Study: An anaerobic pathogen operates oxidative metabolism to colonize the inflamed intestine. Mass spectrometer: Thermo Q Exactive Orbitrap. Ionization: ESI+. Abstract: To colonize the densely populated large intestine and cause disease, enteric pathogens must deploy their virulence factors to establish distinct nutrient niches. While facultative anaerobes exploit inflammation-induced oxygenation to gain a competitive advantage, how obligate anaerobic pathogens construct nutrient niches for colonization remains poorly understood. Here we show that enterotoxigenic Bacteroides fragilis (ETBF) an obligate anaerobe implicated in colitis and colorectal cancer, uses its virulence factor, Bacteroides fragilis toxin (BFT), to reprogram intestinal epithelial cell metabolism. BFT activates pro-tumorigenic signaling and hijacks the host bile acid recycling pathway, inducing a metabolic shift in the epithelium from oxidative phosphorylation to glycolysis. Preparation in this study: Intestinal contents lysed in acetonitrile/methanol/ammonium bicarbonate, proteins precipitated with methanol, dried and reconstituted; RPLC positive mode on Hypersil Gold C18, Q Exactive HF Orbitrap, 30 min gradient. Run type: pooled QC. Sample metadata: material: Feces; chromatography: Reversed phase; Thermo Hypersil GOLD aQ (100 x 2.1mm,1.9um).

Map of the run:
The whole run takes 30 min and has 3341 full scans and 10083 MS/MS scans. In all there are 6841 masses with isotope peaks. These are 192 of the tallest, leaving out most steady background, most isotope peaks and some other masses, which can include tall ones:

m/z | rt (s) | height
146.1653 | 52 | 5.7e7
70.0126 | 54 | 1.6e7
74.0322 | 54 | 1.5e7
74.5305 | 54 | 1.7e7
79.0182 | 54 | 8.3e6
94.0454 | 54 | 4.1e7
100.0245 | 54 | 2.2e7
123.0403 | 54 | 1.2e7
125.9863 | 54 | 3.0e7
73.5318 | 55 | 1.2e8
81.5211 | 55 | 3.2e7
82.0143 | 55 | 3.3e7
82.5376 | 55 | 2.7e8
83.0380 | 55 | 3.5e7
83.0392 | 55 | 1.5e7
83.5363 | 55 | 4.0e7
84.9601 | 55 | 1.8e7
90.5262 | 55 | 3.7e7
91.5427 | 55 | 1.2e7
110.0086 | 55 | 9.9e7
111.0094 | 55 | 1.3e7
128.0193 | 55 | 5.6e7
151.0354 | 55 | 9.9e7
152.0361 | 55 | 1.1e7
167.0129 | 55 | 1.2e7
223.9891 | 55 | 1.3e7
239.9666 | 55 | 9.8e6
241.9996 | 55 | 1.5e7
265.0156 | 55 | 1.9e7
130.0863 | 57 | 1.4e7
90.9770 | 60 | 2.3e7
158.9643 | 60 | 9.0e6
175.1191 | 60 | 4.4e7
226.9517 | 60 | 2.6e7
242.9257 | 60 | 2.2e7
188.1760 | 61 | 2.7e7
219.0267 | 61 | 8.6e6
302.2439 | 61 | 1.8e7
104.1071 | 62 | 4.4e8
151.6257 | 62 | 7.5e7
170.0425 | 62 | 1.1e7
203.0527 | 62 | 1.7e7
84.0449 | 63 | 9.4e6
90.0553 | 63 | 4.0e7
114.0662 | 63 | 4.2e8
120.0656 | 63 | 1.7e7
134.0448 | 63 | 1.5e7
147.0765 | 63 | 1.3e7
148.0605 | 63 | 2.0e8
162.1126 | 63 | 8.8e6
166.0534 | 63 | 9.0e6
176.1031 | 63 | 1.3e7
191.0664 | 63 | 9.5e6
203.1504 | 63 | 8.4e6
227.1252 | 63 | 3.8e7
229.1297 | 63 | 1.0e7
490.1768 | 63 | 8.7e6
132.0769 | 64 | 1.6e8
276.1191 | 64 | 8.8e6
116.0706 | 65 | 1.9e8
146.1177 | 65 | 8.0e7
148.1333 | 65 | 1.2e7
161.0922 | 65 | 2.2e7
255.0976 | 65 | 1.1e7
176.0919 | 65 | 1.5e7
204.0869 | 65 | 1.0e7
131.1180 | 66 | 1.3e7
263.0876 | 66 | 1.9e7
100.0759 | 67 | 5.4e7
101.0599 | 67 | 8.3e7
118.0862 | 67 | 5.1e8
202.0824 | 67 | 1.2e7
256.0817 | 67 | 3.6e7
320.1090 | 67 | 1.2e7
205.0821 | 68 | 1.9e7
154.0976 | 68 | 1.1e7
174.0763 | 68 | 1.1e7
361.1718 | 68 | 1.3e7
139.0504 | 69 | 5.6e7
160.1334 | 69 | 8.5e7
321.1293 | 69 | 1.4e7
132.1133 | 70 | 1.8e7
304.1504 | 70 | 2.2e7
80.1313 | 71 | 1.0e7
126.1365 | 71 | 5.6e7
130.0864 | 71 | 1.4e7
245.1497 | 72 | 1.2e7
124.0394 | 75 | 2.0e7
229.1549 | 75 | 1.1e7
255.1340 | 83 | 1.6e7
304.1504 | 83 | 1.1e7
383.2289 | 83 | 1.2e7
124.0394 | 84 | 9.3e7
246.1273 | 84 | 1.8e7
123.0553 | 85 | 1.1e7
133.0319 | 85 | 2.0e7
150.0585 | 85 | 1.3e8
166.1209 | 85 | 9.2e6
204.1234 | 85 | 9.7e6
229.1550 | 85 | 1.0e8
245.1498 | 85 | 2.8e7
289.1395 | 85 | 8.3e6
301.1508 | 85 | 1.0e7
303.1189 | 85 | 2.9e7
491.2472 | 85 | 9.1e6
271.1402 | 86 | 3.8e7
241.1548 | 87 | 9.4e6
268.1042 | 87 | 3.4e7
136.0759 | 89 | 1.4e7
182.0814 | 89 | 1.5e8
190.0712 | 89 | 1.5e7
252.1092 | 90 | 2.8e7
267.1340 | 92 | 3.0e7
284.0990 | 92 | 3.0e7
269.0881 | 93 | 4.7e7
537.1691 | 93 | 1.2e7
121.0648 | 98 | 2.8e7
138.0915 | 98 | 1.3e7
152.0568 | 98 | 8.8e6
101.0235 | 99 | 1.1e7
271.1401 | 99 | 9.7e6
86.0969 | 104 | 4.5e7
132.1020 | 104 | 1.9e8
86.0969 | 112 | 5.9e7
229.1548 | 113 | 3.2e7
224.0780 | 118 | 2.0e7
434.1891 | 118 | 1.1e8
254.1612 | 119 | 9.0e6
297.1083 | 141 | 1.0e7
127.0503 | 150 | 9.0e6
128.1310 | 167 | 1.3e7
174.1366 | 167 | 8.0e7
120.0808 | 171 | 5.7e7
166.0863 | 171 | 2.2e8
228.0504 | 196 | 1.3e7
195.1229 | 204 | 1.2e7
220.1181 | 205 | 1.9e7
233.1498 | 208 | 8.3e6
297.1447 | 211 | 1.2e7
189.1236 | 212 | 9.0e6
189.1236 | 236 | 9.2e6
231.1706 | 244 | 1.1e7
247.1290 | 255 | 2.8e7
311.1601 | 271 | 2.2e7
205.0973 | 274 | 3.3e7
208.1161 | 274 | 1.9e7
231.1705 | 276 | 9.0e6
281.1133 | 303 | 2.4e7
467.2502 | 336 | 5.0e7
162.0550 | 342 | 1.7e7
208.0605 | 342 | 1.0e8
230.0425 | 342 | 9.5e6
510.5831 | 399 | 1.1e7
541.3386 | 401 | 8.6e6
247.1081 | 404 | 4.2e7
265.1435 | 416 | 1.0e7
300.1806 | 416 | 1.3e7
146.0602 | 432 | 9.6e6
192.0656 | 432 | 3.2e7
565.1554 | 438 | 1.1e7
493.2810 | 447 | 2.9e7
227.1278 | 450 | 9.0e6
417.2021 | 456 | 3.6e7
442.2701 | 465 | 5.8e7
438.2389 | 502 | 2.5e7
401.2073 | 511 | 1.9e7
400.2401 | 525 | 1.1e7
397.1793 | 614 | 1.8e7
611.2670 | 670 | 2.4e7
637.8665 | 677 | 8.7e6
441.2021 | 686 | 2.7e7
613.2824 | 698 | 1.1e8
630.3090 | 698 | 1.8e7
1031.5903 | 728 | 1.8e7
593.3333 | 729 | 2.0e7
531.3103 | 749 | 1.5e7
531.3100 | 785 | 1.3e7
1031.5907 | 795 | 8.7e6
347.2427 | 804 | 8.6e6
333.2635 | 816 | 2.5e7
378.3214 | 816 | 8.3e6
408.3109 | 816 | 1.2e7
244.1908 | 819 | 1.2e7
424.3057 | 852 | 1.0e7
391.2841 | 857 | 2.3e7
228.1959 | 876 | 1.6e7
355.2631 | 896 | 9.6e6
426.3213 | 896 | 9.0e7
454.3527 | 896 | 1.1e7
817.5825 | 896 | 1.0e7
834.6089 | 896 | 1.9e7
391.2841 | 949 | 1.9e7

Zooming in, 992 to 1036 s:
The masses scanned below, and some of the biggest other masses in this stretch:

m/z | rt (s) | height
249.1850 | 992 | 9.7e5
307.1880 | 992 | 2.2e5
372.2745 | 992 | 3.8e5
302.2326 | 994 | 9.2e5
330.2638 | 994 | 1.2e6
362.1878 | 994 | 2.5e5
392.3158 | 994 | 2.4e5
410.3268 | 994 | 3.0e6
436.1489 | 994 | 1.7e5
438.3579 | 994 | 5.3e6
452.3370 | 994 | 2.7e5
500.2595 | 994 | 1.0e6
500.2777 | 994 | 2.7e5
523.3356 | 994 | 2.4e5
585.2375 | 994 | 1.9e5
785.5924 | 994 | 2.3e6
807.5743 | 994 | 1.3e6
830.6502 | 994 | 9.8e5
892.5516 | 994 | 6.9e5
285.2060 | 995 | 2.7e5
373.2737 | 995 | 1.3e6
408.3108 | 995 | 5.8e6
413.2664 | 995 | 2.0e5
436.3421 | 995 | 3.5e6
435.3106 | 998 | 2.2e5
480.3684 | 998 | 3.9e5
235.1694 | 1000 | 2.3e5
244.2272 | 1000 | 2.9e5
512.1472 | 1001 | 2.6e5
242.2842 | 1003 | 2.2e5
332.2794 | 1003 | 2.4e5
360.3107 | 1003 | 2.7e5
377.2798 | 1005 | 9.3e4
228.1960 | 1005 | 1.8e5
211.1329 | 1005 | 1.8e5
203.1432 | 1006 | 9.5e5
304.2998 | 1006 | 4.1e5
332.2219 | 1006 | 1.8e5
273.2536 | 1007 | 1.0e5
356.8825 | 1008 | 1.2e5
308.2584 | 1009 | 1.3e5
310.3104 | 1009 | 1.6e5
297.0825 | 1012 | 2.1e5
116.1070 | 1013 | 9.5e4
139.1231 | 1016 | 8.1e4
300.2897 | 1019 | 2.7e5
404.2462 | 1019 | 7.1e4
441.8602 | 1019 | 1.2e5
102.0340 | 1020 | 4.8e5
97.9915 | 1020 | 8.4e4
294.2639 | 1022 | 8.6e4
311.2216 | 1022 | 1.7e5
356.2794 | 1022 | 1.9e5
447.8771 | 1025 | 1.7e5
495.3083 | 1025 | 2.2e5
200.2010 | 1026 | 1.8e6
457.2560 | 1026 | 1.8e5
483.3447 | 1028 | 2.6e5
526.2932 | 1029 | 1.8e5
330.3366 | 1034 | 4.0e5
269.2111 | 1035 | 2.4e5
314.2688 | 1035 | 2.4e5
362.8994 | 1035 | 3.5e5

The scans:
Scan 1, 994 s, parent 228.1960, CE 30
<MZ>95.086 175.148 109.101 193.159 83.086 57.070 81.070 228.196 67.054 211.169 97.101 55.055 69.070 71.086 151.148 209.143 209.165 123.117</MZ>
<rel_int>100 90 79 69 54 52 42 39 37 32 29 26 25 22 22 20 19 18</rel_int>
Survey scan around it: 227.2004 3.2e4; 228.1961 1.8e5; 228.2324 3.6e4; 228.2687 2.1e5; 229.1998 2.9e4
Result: Ion formula C13H26NO2+; adduct and structure open.
Peak assignments:
- 55.055 C4H7+ loss of C9H19NO2
- 57.070 C4H9+ loss of C9H17NO2
- 67.054 C5H7+ loss of C8H19NO2
- 69.070 C5H9+ loss of C8H17NO2
- 71.086 C5H11+ loss of C8H15NO2
- 81.070 C6H9+ loss of C7H17NO2
- 83.086 C6H11+ loss of C7H15NO2
- 95.086 C7H11+ loss of C6H15NO2
- 97.101 C7H13+ loss of C6H13NO2
- 109.101 C8H13+ loss of C5H13NO2
- 123.117 C9H15+ loss of C4H11NO2
- 151.148 C11H19+ loss of C2H7NO2
- 175.148 C13H19+ loss of 2 H2O + NH3
- 193.159 C13H21O+ loss of H2O + NH3
- 211.169 C13H23O2+ loss of NH3
- 228.196 C13H26NO2+ (precursor)

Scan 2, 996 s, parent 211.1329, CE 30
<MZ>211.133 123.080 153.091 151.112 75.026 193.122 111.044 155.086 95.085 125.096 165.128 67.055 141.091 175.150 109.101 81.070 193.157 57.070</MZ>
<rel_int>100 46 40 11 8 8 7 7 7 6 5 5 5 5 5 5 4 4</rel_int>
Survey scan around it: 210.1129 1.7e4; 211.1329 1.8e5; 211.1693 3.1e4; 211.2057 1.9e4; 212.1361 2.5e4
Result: Ion formula C12H19O3+; adduct and structure open.
Peak assignments:
- 57.070 C4H9+ loss of C8H10O3
- 67.055 C5H7+ loss of C7H12O3
- 81.070 C6H9+ loss of C6H10O3
- 95.085 C7H11+ loss of C5H8O3
- 109.101 C8H13+ loss of C4H6O3
- 111.044 C6H7O2+ loss of C6H12O
- 123.080 C8H11O+ loss of C4H8O2
- 125.096 C8H13O+ loss of C4H6O2
- 141.091 C8H13O2+ loss of C4H6O
- 151.112 C10H15O+ loss of C2H4O2
- 153.091 C9H13O2+ loss of C3H6O
- 165.128 C11H17O+ loss of CH2O2
- 193.122 C12H17O2+ loss of H2O
- 211.133 C12H19O3+ (precursor)

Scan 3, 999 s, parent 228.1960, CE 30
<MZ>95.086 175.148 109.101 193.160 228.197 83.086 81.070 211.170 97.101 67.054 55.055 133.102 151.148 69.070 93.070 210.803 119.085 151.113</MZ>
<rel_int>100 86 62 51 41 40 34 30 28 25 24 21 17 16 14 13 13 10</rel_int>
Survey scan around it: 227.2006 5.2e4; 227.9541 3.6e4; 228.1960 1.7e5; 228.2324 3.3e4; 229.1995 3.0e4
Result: Ion formula C13H26NO2+; adduct and structure open.
Peak assignments:
- 55.055 C4H7+ loss of C9H19NO2
- 67.054 C5H7+ loss of C8H19NO2
- 69.070 C5H9+ loss of C8H17NO2
- 81.070 C6H9+ loss of C7H17NO2
- 83.086 C6H11+ loss of C7H15NO2
- 93.070 C7H9+
- 95.086 C7H11+ loss of C6H15NO2
- 97.101 C7H13+ loss of C6H13NO2
- 109.101 C8H13+ loss of C5H13NO2
- 119.085 C9H11+
- 133.102 C10H13+
- 151.148 C11H19+ loss of C2H7NO2
- 175.148 C13H19+ loss of 2 H2O + NH3
- 193.160 C13H21O+ loss of H2O + NH3
- 211.170 C13H23O2+ loss of NH3
- 228.197 C13H26NO2+ (precursor)

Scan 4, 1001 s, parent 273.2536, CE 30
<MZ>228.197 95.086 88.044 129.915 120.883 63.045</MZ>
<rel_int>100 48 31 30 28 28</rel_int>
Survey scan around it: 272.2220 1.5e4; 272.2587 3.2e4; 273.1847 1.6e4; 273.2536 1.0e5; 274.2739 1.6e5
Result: Tentative composition C15H33N2O2+.
Peak assignments:
- 95.086 C7H11+
- 228.197 C13H26NO2+ loss of C2H7N

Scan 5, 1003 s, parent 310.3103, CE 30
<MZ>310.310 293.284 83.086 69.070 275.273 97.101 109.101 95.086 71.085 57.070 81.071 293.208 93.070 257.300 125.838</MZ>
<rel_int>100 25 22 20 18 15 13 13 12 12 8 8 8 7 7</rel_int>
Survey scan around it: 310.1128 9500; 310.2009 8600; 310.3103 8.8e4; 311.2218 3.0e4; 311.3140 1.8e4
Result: Ion formula C20H40NO+; adduct and structure open.
Peak assignments:
- 57.070 C4H9+
- 69.070 C5H9+
- 71.085 C5H11+
- 81.071 C6H9+
- 83.086 C6H11+
- 93.070 C7H9+
- 95.086 C7H11+
- 97.101 C7H13+
- 109.101 C8H13+
- 275.273 C20H35+ loss of H2O + NH3
- 293.284 C20H37O+ loss of NH3
- 310.310 C20H40NO+ (precursor)

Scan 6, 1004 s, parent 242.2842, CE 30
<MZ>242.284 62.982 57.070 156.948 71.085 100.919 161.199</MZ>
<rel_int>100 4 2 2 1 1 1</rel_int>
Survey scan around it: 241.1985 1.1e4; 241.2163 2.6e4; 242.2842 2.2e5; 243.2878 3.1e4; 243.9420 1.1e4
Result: Ion formula C16H36N+; adduct and structure open.

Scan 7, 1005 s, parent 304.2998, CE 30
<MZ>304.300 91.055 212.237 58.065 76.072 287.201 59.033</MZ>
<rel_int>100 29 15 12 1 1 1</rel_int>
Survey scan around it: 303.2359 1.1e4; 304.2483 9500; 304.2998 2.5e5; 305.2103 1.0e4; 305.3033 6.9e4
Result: Ion formula C21H38N+; adduct and structure open. Likely class: Benzene and substituted derivatives.
Peak assignments:
- 58.065 C3H8N+
- 91.055 C7H7+
- 212.237 C14H30N+ loss of C7H8
- 304.300 C21H38N+ (precursor)

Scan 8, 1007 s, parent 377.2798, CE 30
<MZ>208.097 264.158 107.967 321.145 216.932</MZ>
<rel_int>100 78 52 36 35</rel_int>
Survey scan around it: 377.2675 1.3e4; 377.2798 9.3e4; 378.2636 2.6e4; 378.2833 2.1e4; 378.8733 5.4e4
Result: Tentative composition C22H37N2O3+.

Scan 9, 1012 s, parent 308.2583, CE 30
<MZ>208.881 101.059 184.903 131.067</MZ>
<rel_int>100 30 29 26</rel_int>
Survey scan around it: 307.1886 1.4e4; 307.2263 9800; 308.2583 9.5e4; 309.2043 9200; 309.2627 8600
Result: Tentative composition C19H34NO2+. Some main peaks are unassigned, so the spectrum may be mixed.

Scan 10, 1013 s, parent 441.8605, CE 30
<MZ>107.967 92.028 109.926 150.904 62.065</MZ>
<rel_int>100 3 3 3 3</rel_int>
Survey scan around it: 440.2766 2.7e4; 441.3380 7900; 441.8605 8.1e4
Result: Reads as inorganic or metal-containing ion.

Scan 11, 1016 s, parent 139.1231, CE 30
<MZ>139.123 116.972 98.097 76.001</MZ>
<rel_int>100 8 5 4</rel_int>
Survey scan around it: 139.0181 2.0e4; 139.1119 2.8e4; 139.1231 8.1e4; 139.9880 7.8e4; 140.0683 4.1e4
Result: Tentative composition C8H15N2+.

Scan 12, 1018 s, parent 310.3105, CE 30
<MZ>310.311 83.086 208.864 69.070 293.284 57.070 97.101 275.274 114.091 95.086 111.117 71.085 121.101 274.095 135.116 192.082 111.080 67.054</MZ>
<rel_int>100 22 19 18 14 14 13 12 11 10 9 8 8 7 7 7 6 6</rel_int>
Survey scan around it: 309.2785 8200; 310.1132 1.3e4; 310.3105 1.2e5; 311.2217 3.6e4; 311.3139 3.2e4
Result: Likely the lipid FA 20:1 amide (C20H39NO, [M+H]+).
Peak assignments:
- 57.070 C4H9+
- 67.054 C5H7+
- 69.070 C5H9+
- 71.085 C5H11+
- 83.086 C6H11+
- 95.086 C7H11+
- 97.101 C7H13+
- 111.080 C7H11O+ loss of C13H29N
- 111.117 C8H15+ loss of C12H25NO
- 114.091 C6H12NO+ loss of C14H28
- 121.101 C9H13+
- 135.116 C10H15+
- 275.274 C20H35+ loss of H2O + NH3
- 293.284 C20H37O+ loss of NH3
- 310.311 C20H40NO+ (precursor)

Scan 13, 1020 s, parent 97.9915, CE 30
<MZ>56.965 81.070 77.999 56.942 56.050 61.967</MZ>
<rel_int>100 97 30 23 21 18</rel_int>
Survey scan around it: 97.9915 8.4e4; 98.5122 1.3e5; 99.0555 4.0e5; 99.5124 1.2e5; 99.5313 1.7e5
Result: Not annotated. The spectrum may be mixed.

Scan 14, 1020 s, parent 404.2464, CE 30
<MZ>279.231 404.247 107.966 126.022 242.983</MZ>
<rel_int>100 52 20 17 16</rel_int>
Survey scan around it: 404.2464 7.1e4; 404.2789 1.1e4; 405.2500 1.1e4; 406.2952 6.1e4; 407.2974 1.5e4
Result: Tentatively the lipid FA 18:2;O amide of taurine (C20H37NO5S, [M+H]+).
Peak assignments:
- 126.022 C2H8NO3S+
- 279.231 C18H31O2+ loss of C2H7NO3S
- 404.247 C20H38NO5S+ (precursor)

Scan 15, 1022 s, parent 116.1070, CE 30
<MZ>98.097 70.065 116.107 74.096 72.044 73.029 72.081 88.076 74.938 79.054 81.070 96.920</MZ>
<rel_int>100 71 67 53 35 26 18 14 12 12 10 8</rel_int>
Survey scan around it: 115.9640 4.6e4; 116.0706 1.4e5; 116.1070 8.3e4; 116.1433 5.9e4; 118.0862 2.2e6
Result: Ion formula C6H14NO+; adduct and structure open.
Peak assignments:
- 70.065 C4H8N+ loss of C2H6O
- 72.044 C3H6NO+ loss of C3H8
- 72.081 C4H10N+ loss of C2H4O
- 74.096 C4H12N+ loss of C2H2O
- 81.070 C6H9+ loss of H2O + NH3
- 88.076 C4H10NO+ loss of C2H4
- 98.097 C6H12N+ loss of H2O
- 116.107 C6H14NO+ (precursor)

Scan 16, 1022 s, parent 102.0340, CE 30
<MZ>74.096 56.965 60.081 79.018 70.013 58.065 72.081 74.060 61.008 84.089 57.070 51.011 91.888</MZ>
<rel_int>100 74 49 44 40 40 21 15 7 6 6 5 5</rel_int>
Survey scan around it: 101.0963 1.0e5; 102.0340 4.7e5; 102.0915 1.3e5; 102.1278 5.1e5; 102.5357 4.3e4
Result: Unknown. The spectrum may be mixed.

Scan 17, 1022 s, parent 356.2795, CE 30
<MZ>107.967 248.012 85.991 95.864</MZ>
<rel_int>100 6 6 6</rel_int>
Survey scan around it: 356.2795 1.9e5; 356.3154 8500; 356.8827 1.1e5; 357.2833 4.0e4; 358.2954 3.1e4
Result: Tentative composition C20H38NO4+. Some main peaks are unassigned, so the spectrum may be mixed.

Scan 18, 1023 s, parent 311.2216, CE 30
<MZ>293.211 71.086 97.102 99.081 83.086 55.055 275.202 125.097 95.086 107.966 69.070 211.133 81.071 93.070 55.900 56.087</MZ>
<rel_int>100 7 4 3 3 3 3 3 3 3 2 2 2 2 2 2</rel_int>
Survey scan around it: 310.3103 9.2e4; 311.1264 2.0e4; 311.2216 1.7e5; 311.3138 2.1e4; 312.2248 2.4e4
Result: C18H31O4+; most likely C18H30O4 as [M+H]+. No structure assigned. Likely class: Fatty Acyls.
Peak assignments:
- 71.086 C5H11+
- 293.211 C18H29O3+ loss of H2O

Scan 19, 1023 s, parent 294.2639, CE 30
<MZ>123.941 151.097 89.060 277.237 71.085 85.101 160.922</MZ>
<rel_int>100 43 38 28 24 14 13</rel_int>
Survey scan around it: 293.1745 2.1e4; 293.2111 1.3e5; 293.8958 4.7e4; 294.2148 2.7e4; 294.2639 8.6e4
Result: By mass alone: 151.097 C6H15O4+, 89.060 C4H9O2+, 85.101 C6H13+, 71.085 C5H11+. Possible markers: 89.060 (polyethylene glycol unit). The spectrum may be mixed.

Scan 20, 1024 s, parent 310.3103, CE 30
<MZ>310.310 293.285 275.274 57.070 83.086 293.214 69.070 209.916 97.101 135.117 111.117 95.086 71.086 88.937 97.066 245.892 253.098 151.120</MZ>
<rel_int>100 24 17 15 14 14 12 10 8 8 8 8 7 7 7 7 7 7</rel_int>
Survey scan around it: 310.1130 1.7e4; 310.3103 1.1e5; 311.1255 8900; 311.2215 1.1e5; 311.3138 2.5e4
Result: Ion formula C20H40NO+; adduct and structure open.
Peak assignments:
- 57.070 C4H9+
- 69.070 C5H9+
- 71.086 C5H11+
- 83.086 C6H11+
- 95.086 C7H11+
- 97.066 C6H9O+
- 97.101 C7H13+
- 111.117 C8H15+ loss of C12H25NO
- 135.117 C10H15+
- 275.274 C20H35+ loss of H2O + NH3
- 310.310 C20H40NO+ (precursor)

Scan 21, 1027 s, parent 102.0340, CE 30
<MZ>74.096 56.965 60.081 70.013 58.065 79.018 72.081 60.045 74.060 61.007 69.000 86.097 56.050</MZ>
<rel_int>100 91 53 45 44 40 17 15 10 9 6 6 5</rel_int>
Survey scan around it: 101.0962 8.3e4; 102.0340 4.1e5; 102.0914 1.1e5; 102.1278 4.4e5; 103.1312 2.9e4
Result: No confident match or formula. The spectrum may be mixed.

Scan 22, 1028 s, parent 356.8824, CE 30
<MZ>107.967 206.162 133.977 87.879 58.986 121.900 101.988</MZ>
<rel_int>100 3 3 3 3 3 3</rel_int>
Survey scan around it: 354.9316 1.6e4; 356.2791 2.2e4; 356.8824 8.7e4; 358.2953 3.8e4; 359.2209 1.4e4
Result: Reads as inorganic or metal-containing ion.

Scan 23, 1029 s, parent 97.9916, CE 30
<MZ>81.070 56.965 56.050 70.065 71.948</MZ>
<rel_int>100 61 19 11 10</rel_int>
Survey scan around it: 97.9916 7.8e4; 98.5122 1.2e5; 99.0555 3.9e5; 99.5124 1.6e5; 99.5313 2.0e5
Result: No confident match or formula. The spectrum may be mixed.

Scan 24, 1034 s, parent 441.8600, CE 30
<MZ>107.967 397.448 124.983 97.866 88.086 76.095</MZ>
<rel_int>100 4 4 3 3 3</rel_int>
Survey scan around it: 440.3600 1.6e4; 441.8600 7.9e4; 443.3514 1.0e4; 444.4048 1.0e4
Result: Reads as inorganic or metal-containing ion.

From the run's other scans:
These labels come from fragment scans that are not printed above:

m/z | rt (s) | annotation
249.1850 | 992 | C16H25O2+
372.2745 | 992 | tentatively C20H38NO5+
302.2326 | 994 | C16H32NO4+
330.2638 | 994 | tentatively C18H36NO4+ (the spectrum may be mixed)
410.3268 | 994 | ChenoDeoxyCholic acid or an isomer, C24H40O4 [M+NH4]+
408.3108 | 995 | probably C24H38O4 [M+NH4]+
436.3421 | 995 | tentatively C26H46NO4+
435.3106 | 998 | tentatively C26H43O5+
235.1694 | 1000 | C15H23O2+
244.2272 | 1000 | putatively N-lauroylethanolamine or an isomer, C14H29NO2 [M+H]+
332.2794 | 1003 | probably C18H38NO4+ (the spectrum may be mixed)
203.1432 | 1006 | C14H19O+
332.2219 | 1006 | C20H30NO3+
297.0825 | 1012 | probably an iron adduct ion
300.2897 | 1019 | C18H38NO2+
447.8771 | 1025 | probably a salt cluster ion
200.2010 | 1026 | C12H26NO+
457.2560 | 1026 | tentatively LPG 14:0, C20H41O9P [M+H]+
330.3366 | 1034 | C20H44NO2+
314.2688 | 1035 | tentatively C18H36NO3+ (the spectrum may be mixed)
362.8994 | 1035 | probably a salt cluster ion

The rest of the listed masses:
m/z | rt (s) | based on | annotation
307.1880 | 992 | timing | probably [M+Na]+ of the molecule that gives 302.2326 (C16H28O4)
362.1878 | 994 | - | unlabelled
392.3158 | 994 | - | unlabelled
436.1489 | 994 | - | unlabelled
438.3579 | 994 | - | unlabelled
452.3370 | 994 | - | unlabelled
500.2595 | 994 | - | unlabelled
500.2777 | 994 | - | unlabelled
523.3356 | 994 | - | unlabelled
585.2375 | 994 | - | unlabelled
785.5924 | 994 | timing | probably [2M+H]+ of the molecule that gives 410.3268 (ChenoDeoxyCholic acid or an isomer)
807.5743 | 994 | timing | probably [2M+Na]+ of the molecule that gives 410.3268 (ChenoDeoxyCholic acid or an isomer)
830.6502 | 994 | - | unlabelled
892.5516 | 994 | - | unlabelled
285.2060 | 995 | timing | probably [M+H]+ of the molecule that gives 302.2326 (C16H28O4)
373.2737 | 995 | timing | probably [M+H-H2O]+ of the molecule that gives 408.3108 (C24H38O4)
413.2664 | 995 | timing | probably [M+Na]+ of the molecule that gives 408.3108 (C24H38O4)
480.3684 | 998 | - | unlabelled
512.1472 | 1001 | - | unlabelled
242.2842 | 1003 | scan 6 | probably C16H36N+
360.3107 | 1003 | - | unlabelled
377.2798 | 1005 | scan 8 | tentatively C22H37N2O3+
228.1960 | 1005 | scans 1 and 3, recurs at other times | C13H26NO2+ (perhaps background, or a peak's tail)
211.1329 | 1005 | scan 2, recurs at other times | C12H19O3+ (perhaps background, or a peak's tail)
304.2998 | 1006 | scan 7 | C21H38N+
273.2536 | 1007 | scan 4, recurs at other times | tentatively C15H33N2O2+ (perhaps background, or a peak's tail)
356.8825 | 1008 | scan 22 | probably an inorganic or metal-containing ion
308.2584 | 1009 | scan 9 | tentatively C19H34NO2+ (the spectrum may be mixed)
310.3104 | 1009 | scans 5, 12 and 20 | likely FA 20:1 amide, C20H39NO [M+H]+, usually a lab contaminant
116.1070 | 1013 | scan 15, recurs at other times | C6H14NO+ (perhaps background, or a peak's tail)
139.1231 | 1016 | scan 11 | tentatively C8H15N2+
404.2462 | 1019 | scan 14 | tentatively FA 18:2;O amide of taurine, C20H37NO5S [M+H]+
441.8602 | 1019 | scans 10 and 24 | probably an inorganic or metal-containing ion
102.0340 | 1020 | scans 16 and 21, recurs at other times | unlabelled (perhaps background, or a peak's tail)
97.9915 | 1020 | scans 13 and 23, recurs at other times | unlabelled (perhaps background, or a peak's tail)
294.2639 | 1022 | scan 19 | unlabelled
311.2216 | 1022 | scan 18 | probably C18H30O4 [M+H]+
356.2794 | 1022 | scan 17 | tentatively C20H38NO4+ (the spectrum may be mixed)
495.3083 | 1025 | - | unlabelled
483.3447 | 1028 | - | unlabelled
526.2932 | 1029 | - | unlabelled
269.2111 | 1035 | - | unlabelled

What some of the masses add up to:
- At 994 s, 3 masses probably come from one molecule, ChenoDeoxyCholic acid or an isomer (C24H40O4): 410.3268 [M+NH4]+, 785.5924 [2M+H]+ and 807.5743 [2M+Na]+.
- At 994 s, 3 masses probably come from one molecule, C16H28O4: 302.2326 [M+NH4]+, 285.2060 [M+H]+ and 307.1880 [M+Na]+.
- At 995 s, 3 masses probably come from one molecule, C24H38O4: 408.3108 [M+NH4]+, 413.2664 [M+Na]+ and 373.2737 [M+H-H2O]+.